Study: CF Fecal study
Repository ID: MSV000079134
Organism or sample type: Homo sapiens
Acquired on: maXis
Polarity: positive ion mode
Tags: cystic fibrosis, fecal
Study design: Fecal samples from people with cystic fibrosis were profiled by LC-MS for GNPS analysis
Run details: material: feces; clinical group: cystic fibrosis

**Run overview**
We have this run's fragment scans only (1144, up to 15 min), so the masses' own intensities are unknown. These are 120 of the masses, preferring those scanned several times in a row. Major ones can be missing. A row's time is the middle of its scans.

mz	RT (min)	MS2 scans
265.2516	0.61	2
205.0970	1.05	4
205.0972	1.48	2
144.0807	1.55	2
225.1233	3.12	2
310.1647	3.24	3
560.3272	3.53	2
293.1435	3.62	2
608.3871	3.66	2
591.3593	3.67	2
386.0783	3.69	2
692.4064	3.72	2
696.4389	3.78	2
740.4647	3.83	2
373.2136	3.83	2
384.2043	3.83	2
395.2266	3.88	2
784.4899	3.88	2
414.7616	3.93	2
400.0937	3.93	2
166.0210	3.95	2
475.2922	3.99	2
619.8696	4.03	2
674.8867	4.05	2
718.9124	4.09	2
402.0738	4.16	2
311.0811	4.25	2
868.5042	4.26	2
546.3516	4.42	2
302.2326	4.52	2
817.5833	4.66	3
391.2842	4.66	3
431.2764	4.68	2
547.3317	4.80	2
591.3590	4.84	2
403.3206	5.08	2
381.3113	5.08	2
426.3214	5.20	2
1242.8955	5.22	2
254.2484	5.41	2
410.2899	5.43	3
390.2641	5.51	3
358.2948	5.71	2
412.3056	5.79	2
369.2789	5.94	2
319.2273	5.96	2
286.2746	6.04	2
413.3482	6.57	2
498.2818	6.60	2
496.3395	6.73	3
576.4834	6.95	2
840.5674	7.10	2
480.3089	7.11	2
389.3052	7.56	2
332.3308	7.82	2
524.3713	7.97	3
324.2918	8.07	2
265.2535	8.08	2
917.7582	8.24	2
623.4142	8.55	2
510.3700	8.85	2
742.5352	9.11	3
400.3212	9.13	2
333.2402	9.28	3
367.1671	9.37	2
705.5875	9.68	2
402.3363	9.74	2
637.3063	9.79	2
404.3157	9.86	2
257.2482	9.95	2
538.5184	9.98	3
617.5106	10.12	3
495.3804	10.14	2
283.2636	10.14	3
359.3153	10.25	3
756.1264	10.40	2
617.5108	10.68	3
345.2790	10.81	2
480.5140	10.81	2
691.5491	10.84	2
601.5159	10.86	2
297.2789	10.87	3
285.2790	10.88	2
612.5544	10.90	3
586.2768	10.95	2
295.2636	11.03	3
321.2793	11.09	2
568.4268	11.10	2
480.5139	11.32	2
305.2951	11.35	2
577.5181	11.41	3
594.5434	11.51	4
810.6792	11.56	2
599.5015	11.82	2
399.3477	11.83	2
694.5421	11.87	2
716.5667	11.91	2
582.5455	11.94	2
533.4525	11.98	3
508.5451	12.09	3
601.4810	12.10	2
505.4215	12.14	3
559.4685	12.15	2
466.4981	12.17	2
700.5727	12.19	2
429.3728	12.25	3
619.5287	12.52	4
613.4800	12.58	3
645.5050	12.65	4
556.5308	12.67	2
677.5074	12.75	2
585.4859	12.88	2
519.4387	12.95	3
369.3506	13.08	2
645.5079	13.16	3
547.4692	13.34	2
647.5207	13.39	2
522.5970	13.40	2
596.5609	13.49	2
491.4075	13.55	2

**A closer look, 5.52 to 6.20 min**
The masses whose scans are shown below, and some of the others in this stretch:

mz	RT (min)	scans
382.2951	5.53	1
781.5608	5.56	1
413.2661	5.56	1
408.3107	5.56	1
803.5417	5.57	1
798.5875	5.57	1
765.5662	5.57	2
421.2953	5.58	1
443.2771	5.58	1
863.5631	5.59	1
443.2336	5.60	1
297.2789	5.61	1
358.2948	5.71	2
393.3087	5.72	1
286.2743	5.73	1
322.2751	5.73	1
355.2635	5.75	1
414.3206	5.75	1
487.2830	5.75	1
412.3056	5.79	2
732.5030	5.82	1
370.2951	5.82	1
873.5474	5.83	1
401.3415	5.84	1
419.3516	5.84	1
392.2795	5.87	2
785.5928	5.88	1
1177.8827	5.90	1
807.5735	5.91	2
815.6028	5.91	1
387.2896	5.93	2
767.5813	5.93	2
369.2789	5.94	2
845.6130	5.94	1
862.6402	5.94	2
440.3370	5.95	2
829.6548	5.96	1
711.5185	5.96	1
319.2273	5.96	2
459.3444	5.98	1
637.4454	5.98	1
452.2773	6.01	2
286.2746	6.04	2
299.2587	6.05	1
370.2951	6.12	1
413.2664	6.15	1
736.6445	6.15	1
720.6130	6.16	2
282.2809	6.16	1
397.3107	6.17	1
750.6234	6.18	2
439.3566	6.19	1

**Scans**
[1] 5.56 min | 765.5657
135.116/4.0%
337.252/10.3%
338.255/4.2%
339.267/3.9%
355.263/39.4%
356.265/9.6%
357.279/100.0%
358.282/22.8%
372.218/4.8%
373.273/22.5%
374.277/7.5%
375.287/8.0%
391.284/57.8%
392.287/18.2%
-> Best ion formula, uncertain: C48H77O7+. (p = 0.76).
Peak formulas, by exact mass: 391.284 = C24H39O4+; 375.287 = C24H39O3+; 373.273 = C24H37O3+; 357.279 = C24H37O2+; 355.263 = C24H35O2+; 337.252 = C24H33O+; 135.116 = C10H15+

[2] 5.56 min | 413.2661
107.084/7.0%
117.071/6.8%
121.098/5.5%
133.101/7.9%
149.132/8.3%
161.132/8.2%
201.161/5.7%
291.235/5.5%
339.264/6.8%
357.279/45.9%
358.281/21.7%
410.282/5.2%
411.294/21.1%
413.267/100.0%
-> C24H38NaO4+; most likely C24H38O4 as [M+Na]+. No structure assigned. (p = 0.75). Likely class: Steroids and steroid derivatives. This scan alone may not settle the call.
Peak formulas, by exact mass: 413.267 = precursor; 339.264 = C22H36NaO+ loss of C2H2O3; 161.132 = C12H17+; 149.132 = C11H17+; 133.101 = C10H13+
Candidates for C24H38O4 [M+Na]+, with the chance of each: 3a,7k-chenodeoxy-cholic-acid, CC(CCC(=O)O)C1CCC2C3C(=O)CC4CC(O)CCC4(C)C3CCC12C 0.27; Apocholic acid, CC(CCC(=O)O)C1CCC2=C3CCC4CC(O)CCC4(C)C3CC(O)C21C 0.10; 12-Ketolithocholic acid, CC(CCC(=O)O)C1CCC2C3CCC4CC(O)CCC4(C)C3CC(=O)C12C 0.05; other 0.58

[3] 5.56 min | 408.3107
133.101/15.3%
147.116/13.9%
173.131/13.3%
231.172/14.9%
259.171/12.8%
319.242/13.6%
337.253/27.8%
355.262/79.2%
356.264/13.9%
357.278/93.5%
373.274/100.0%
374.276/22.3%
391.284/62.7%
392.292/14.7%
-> Appears at about the same time as scan 2, and the two masses fit one molecule, C24H38O4, as [M+Na]+ there and [M+NH4]+ here. So this ion is probably C24H42NO4+.
Peak formulas, by exact mass: 392.292 = C24H40O4+•; 391.284 = C24H39O4+ loss of NH3; 373.274 = C24H37O3+ loss of H2O + NH3; 355.262 = C24H35O2+ loss of 2 H2O + NH3; 337.253 = C24H33O+; 319.242 = C24H31+; 173.131 = C13H17+; 147.116 = C11H15+; 133.101 = C10H13+

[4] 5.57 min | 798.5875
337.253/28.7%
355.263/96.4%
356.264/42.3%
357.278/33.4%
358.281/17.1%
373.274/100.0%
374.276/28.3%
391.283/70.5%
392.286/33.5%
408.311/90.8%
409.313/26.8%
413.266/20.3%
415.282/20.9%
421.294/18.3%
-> Comes out with scan 2, and together they fit one molecule, C24H38O4, as [M+Na]+ there and [2M+NH4]+ here. Likely 7alpha-hydroxy-3-oxo-5beta-cholan-24-oate, CC(CCC(=O)O)C1CCC2C3C(O)CC4CC(=O)CCC4(C)C3CCC12C or a close isomer (C24H38O4, [2M+NH4]+). This ion alone may not settle the call. (p = 0.77).
Peak formulas, by exact mass: 421.294 = C25H41O5+; 415.282 = C26H39O4+; 413.266 = C26H37O4+; 408.311 = C24H42NO4+; 391.283 = C24H39O4+; 373.274 = C24H37O3+; 357.278 = C24H37O2+; 355.263 = C24H35O2+; 337.253 = C24H33O+

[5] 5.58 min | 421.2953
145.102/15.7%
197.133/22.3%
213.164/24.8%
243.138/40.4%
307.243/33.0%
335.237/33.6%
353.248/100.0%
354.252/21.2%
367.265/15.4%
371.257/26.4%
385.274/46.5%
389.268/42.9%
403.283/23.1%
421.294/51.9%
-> [M+H]+ of C25H40O5; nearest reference COC(=O)CCC(C)C1CCC2C3C(O)CC4CC(O)CCC4(C)C3CC(=O)C12C, or a close isomer.
Peak formulas, by exact mass: 421.294 = precursor; 389.268 = C24H37O4+ loss of CH4O; 385.274 = C25H37O3+ loss of 2 H2O; 371.257 = C24H35O3+; 367.265 = C25H35O2+ loss of 3 H2O; 353.248 = C24H33O2+; 335.237 = C24H31O+; 307.243 = C23H31+; 213.164 = C16H21+; 197.133 = C15H17+; 145.102 = C11H13+

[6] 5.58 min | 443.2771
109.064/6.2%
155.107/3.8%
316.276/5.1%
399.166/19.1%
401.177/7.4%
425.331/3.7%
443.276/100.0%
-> Appears at about the same time as scan 5, and together they fit one molecule, C25H40O5, as [M+H]+ there and [M+Na]+ here. That would make the ion C25H40NaO5+.

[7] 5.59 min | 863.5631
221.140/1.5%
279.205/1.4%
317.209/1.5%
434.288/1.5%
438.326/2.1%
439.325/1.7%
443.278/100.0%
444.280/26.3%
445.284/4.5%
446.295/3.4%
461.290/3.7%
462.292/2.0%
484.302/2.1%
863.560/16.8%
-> Appears at about the same time as scan 5, and the two masses fit one molecule, C25H40O5, as [M+H]+ there and [2M+Na]+ here. So this ion is probably C50H80NaO10+.

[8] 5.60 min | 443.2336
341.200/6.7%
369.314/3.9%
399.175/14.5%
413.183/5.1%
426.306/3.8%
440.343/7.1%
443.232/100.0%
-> The ion is C28H31N2O3+.

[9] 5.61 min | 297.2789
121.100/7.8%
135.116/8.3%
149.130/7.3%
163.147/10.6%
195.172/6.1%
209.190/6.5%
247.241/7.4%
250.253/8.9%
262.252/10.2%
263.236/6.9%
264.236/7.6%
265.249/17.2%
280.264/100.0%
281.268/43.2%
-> Best ion formula, uncertain: C19H37O2+. May be an in-source fragment. Much of the strong signal is not assigned to this ion.

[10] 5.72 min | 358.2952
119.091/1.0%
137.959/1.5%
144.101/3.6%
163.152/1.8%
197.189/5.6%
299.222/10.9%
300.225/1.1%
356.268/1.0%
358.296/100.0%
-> The ion is C20H40NO4+. (p = 0.99). Likely class: Fatty Acyls.
Peak formulas, by exact mass: 358.296 = precursor; 299.222 = C17H31O4+ loss of C3H9N; 197.189 = C13H25O+; 144.101 = C7H14NO2+

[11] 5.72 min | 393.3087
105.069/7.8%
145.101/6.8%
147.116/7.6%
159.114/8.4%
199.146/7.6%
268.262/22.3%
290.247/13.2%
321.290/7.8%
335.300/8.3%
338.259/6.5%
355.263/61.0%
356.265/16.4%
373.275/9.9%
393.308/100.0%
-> Best ion formula, uncertain: C21H42N2NaO3+. This ion alone may not settle the call.

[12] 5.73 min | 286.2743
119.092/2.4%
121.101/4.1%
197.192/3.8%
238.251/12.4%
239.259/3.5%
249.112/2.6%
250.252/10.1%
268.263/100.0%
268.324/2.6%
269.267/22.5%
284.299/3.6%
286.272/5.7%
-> [M+H]+ of C17H35NO2; a weak lead is 1-aminoheptadec-3-ene-1,2-diol, CCCCCCCCCCCCCC=CC(O)C(N)O or something close to it. (p = 0.52).
Peak formulas, by exact mass: 286.272 = precursor; 268.263 = C17H34NO+ loss of H2O; 250.252 = C17H32N+ loss of 2 H2O; 238.251 = C16H32N+ loss of CH4O2; 121.101 = C9H13+

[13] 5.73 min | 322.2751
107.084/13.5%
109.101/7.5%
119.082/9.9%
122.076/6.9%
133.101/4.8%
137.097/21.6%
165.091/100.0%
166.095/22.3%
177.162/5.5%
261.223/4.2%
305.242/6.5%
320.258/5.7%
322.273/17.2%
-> Candidate ion formulas, none certain: C20H36NO2+, score 0.58. Top candidate: [M+H]+ of C20H35NO2. If C20H36NO2+: peaks explained: 261.223 C18H29O+, 165.091 C10H13O2+, 137.097 C9H13O+, 133.101 C10H13+, 109.101 C8H13+.

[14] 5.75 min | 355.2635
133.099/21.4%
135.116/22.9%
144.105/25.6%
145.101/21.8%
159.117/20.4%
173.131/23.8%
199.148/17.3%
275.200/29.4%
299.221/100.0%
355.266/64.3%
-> Best ion formula, uncertain: C24H35O2+. This scan alone may not settle the call.

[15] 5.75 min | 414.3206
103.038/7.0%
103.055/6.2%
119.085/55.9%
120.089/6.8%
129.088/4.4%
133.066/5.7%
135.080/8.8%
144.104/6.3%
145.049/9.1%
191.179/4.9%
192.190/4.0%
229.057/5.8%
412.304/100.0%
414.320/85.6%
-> Best ion formula, uncertain: C23H44NO5+. This scan alone may not settle the call.

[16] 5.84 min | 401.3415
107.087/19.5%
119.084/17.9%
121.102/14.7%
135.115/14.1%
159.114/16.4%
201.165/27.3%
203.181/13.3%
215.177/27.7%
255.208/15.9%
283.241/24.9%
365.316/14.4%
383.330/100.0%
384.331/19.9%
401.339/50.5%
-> The ion is C27H45O2+. This scan alone may not settle the call.

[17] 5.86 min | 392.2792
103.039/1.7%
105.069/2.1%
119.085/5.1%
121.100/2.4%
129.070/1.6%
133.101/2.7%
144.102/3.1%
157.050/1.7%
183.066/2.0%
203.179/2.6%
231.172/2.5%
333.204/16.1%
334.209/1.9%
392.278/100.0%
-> Best ion formula, uncertain: C21H39NNaO4+. This ion alone may not settle the call. (p = 0.86).
Peak formulas, by exact mass: 392.278 = precursor; 333.204 = C18H30NaO4+ loss of C3H9N; 231.172 = C14H24NaO+; 203.179 = C15H23+; 183.066 = C9H11O4+; 157.050 = C7H9O4+; 144.102 = C7H14NO2+; 133.101 = C10H13+; 129.070 = C10H9+; 121.100 = C9H13+; 119.085 = C9H11+; 105.069 = C8H9+; 103.039 = C4H7O3+

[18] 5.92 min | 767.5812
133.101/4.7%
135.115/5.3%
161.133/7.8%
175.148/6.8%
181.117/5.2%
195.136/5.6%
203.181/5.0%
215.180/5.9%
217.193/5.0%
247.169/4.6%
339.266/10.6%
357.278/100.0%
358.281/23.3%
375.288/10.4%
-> C48H79O7+; most likely C48H78O7 as [M+H]+. No structure assigned. (p = 0.89). Likely class: Steroids and steroid derivatives.
Peak formulas, by exact mass: 375.288 = C24H39O3+; 357.278 = C24H37O2+; 247.169 = C16H23O2+; 215.180 = C16H23+; 203.181 = C15H23+; 175.148 = C13H19+; 161.133 = C12H17+; 133.101 = C10H13+
Candidates for C48H78O7 [M+H]+, with the chance of each: CC(CCC(=O)OC1CCC2(C)C(C1)CC(O)C1C2CCC2(C)C(C(C)CCC(=O)O)CCC12)C1CCC2C3C(O)CC4CC(O)CCC4(C)C3CCC12C 0.12; CC(CCC(=O)OC1CCC2(C)C(CCC3C2CC(O)C2(C)C(C(C)CCC(=O)O)CCC32)C1)C1CCC2C3CCC4CC(O)CCC4(C)C3CC(O)C12C 0.08; CC(CCC(=O)O)C1CCC2C3C(O)CC4CC(OC(=O)CCC(C)C5CCC6C7CCC8CC(O)CCC8(C)C7CC(O)C56C)CCC4(C)C3CCC12C 0.03; CC(CCC(=O)OC1CCC2(C)C(C1)CC(O)C1C2CCC2(C)C(C(C)CCC(=O)O)CCC12)C1CCC2C3CC(O)C4CC(O)CCC4(C)C3CCC12C 0.03; CC(CCC(=O)OC1CC2CC(O)CCC2(C)C2CCC3(C)C(C(C)CCC(=O)O)CCC3C12)C1CCC2C3C(O)CC4CC(O)CCC4(C)C3CCC12C 0.03; other 0.71

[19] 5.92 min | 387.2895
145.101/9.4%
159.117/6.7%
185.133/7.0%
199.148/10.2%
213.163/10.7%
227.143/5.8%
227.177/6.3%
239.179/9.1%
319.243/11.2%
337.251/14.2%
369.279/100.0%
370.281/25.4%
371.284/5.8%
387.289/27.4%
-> The ion is C25H39O3+. (p = 1.00). Likely class: Steroids and steroid derivatives. May be an in-source fragment.
Peak formulas, by exact mass: 387.289 = precursor; 369.279 = C25H37O2+ loss of H2O; 337.251 = C24H33O+; 319.243 = C24H31+; 239.179 = C18H23+; 227.143 = C16H19O+; 213.163 = C16H21+; 199.148 = C15H19+; 185.133 = C14H17+; 159.117 = C12H15+; 145.101 = C11H13+

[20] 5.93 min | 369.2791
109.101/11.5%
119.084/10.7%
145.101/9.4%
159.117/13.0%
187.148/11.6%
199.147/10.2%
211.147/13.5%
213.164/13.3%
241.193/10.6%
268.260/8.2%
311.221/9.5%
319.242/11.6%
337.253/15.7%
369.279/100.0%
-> The ion is C25H37O2+. May be an in-source fragment. (p = 0.97).
Peak formulas, by exact mass: 369.279 = precursor; 337.253 = C24H33O+ loss of CH4O; 319.242 = C24H31+; 241.193 = C18H25+; 213.164 = C16H21+; 211.147 = C16H19+; 187.148 = C14H19+; 159.117 = C12H15+; 145.101 = C11H13+; 109.101 = C8H13+

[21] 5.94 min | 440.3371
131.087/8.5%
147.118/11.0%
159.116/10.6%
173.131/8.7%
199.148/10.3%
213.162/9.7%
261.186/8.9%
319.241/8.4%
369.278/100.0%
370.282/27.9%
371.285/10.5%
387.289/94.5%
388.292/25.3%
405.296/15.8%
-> Likely Cholic Acid, Methyl Ester, COC(=O)CCC(C)C1CCC2C3C(O)CC4CC(O)CCC4(C)C3CC(O)C12C or a close isomer (C25H42O5, [M+NH4]+). (p = 0.78). Likely class: Steroids and steroid derivatives.
Peak formulas, by exact mass: 387.289 = C25H39O3+ loss of 2 H2O + NH3; 369.278 = C25H37O2+; 213.162 = C16H21+; 199.148 = C15H19+; 147.118 = C11H15+; 131.087 = C10H11+
Candidates for C25H42O5 [M+NH4]+, with the chance of each: Cholic Acid, Methyl Ester, COC(=O)CCC(C)C1CCC2C3C(O)CC4CC(O)CCC4(C)C3CC(O)C12C 0.06; COC(=O)CCC(C)C1CC(O)C2C3C(O)CC4CC(O)CCC4(C)C3CCC12C 0.04; other 0.90

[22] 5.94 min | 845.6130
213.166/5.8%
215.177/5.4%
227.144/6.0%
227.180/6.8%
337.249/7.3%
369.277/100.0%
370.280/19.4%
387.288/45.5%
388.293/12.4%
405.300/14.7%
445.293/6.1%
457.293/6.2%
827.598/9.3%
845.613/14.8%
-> Appears at about the same time as scan 21, and the two masses fit one molecule, C25H42O5, as [M+NH4]+ there and [2M+H]+ here. So this ion is probably C50H85O10+.
Peak formulas, by exact mass: 845.613 = precursor; 827.598 = C50H83O9+ loss of H2O; 457.293 = C28H41O5+; 445.293 = C27H41O5+; 405.300 = C25H41O4+; 387.288 = C25H39O3+; 369.277 = C25H37O2+; 227.180 = C17H23+; 227.144 = C16H19O+

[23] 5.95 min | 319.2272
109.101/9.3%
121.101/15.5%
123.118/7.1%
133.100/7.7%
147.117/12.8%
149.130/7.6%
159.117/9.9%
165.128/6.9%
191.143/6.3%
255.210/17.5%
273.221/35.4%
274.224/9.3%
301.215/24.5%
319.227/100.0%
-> The ion is C20H31O3+. (p = 1.00). Likely class: Prenol lipids.
Peak formulas, by exact mass: 319.227 = precursor; 301.215 = C20H29O2+ loss of H2O; 273.221 = C19H29O+ loss of CH2O2; 255.210 = C19H27+ loss of CH2O2 + H2O; 191.143 = C13H19O+; 165.128 = C11H17O+; 159.117 = C12H15+; 147.117 = C11H15+; 133.100 = C10H13+; 123.118 = C9H15+; 121.101 = C9H13+; 109.101 = C8H13+

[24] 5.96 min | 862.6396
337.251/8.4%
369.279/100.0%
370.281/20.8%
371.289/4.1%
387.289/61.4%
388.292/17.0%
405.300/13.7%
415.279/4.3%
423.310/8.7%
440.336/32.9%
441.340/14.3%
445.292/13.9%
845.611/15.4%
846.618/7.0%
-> Appears at about the same time as scan 21, and together they fit one molecule, C25H42O5, as [M+NH4]+ there and [2M+NH4]+ here. That would make the ion C50H88NO10+.
Peak formulas, by exact mass: 845.611 = C50H85O10+ loss of NH3; 445.292 = C27H41O5+; 440.336 = C25H46NO5+; 423.310 = C25H43O5+; 405.300 = C25H41O4+; 387.289 = C25H39O3+; 369.279 = C25H37O2+; 337.251 = C24H33O+

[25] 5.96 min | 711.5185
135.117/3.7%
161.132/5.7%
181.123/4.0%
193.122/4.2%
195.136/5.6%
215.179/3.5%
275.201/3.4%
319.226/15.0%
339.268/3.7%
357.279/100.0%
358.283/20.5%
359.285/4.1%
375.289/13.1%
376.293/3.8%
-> C44H71O7+ fits the precursor's mass; [M+H]+ of C44H70O7. Structure not assigned.
Peak formulas, by exact mass: 375.289 = C24H39O3+; 357.279 = C24H37O2+; 319.226 = C20H31O3+; 193.122 = C12H17O2+; 181.123 = C11H17O2+; 161.132 = C12H17+

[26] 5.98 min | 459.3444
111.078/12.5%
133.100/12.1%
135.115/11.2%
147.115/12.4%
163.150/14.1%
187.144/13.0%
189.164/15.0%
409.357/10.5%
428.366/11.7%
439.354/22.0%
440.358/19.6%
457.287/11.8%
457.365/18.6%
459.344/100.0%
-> Best ion formula, uncertain: C29H47O4+. Much of the strong signal is not assigned to this ion.

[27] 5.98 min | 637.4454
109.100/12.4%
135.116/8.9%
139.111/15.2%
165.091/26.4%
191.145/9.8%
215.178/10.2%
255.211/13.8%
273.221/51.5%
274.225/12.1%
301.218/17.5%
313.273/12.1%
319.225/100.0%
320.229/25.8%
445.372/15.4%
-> Best ion formula, uncertain: C40H61O6+. This scan alone may not settle the call. (p = 0.88).
Peak formulas, by exact mass: 319.225 = C20H31O3+; 313.273 = C19H37O3+; 301.218 = C20H29O2+; 273.221 = C19H29O+; 255.211 = C19H27+; 215.178 = C16H23+; 165.091 = C10H13O2+; 139.111 = C9H15O+; 135.116 = C10H15+

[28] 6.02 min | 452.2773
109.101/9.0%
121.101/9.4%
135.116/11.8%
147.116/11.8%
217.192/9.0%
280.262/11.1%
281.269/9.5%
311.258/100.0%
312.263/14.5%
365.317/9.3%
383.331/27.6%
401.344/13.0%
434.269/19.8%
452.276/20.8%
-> Level 3: LPE 16:1 | C21H42NO7P | [M+H]+.
Peak formulas, by exact mass: 452.276 = precursor; 434.269 = C21H41NO6P+ loss of H2O; 311.258 = C19H35O3+; 280.262 = C18H34NO+; 147.116 = C11H15+; 135.116 = C10H15+; 121.101 = C9H13+; 109.101 = C8H13+

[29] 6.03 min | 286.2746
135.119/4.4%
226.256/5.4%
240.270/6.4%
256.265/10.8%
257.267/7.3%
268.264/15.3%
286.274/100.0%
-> C17H36NO2+; most likely C17H35NO2 as [M+H]+. No structure assigned. This scan alone may not settle the call. (p = 0.82).
Peak formulas, by exact mass: 286.274 = precursor; 268.264 = C17H34NO+ loss of H2O; 256.265 = C16H34NO+ loss of CH2O
Candidates for C17H35NO2 [M+H]+, with the chance of each: 3-dehydro-15-methylhexadecasphinganine, CC(C)CCCCCCCCCCCC(=O)C(N)CO 0.14; 2-amino-1-hydroxyheptadecan-3-one, CCCCCCCCCCCCCCC(=O)C(N)CO 0.06; other 0.80

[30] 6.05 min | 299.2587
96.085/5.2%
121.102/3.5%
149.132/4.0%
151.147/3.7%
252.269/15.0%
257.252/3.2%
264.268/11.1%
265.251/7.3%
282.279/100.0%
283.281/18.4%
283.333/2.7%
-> Best ion formula, uncertain: C18H35O3+. This scan alone may not settle the call. Much of the strong signal is not assigned to this ion.

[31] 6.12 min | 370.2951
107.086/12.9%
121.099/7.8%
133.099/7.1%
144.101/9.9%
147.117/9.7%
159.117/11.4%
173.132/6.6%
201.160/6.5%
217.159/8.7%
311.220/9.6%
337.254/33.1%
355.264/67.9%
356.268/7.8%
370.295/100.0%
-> Best ion formula, uncertain: C21H40NO4+.

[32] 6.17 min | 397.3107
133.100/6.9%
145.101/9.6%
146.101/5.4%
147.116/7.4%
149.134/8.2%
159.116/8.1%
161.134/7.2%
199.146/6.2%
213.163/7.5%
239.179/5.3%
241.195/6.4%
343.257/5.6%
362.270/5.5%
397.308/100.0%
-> The ion is C27H41O2+. (p = 0.97).
Peak formulas, by exact mass: 397.308 = precursor; 241.195 = C18H25+; 239.179 = C18H23+; 213.163 = C16H21+; 159.116 = C12H15+; 147.116 = C11H15+; 145.101 = C11H13+; 133.100 = C10H13+

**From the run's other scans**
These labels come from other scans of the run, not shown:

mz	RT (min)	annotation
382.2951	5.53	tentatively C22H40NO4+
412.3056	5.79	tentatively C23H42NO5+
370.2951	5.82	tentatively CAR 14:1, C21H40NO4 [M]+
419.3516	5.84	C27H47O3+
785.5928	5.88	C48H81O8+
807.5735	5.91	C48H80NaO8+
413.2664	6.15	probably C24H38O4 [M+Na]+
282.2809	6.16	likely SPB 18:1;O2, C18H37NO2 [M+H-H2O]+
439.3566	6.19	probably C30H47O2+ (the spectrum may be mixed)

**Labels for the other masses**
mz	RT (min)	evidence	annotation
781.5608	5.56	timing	probably [2M+H]+ of the molecule that gives 798.5875 (likely 7alpha-hydroxy-3-oxo-5beta-cholan-24-oate or an isomer)
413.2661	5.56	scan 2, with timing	probably [M+Na]+ of the molecule that gives 798.5875 (likely 7alpha-hydroxy-3-oxo-5beta-cholan-24-oate or an isomer)
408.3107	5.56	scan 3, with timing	probably [M+NH4]+ of the molecule that gives 798.5875 (likely 7alpha-hydroxy-3-oxo-5beta-cholan-24-oate or an isomer)
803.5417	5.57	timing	probably [2M+Na]+ of the molecule that gives 798.5875 (likely 7alpha-hydroxy-3-oxo-5beta-cholan-24-oate or an isomer)
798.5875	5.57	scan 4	likely 7alpha-hydroxy-3-oxo-5beta-cholan-24-oate or an isomer, C24H38O4 [2M+NH4]+
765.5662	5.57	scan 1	tentatively C48H77O7+
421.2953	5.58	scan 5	tentatively COC(=O)CCC(C)C1CCC2C3C(O)CC4CC(O)CCC4(C)C3CC(=O)C12C or an isomer, C25H40O5 [M+H]+
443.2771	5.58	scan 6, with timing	probably [M+Na]+ of the molecule that gives 421.2953 (C25H40O5)
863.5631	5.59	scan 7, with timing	probably [2M+Na]+ of the molecule that gives 421.2953 (C25H40O5)
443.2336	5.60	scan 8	probably C28H31N2O3+
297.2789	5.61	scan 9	tentatively C19H37O2+ (the spectrum may be mixed)
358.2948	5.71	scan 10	C20H40NO4+
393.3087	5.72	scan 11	tentatively C21H42N2NaO3+
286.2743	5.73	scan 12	tentatively 1-aminoheptadec-3-ene-1,2-diol or an isomer, C17H35NO2 [M+H]+
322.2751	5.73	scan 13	unassigned
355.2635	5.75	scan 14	tentatively C24H35O2+
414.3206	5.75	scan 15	tentatively C23H44NO5+
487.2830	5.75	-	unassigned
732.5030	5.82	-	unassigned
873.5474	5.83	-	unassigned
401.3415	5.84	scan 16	probably C27H45O2+
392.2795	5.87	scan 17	tentatively C21H39NNaO4+
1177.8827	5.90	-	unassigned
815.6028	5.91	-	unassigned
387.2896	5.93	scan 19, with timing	probably [M+H-2H2O]+ of the molecule that gives 440.3370 (likely Cholic Acid, Methyl Ester or an isomer)
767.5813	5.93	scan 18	probably C48H78O7 [M+H]+
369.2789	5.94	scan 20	C25H37O2+
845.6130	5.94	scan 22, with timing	probably [2M+H]+ of the molecule that gives 440.3370 (likely Cholic Acid, Methyl Ester or an isomer)
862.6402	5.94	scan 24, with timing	probably [2M+NH4]+ of the molecule that gives 440.3370 (likely Cholic Acid, Methyl Ester or an isomer)
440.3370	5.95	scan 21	likely Cholic Acid, Methyl Ester or an isomer, C25H42O5 [M+NH4]+
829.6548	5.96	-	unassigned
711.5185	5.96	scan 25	probably C44H70O7 [M+H]+
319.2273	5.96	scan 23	C20H31O3+
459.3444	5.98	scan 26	tentatively C29H47O4+ (the spectrum may be mixed)
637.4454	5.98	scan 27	tentatively C40H61O6+
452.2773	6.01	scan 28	LPE 16:1, C21H42NO7P [M+H]+
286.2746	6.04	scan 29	probably C17H35NO2 [M+H]+
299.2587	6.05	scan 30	tentatively C18H35O3+ (the spectrum may be mixed)
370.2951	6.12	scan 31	tentatively C21H40NO4+
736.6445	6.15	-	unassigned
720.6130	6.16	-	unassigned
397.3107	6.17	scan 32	C27H41O2+
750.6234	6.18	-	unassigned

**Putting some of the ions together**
- At 5.57 min, 5 masses probably come from one molecule, likely 7alpha-hydroxy-3-oxo-5beta-cholan-24-oate or an isomer (C24H38O4): 798.5875 [2M+NH4]+, 413.2661 [M+Na]+, 408.3107 [M+NH4]+, 781.5608 [2M+H]+ and 803.5417 [2M+Na]+.
- At 5.58 min, 3 masses probably come from one molecule, tentatively COC(=O)CCC(C)C1CCC2C3C(O)CC4CC(O)CCC4(C)C3CC(=O)C12C or an isomer (C25H40O5): 421.2953 [M+H]+, 443.2771 [M+Na]+ and 863.5631 [2M+Na]+.
- At 5.95 min, 4 masses probably come from one molecule, likely Cholic Acid, Methyl Ester or an isomer (C25H42O5): 440.3370 [M+NH4]+, 387.2896 [M+H-2H2O]+, 845.6130 [2M+H]+ and 862.6402 [2M+NH4]+.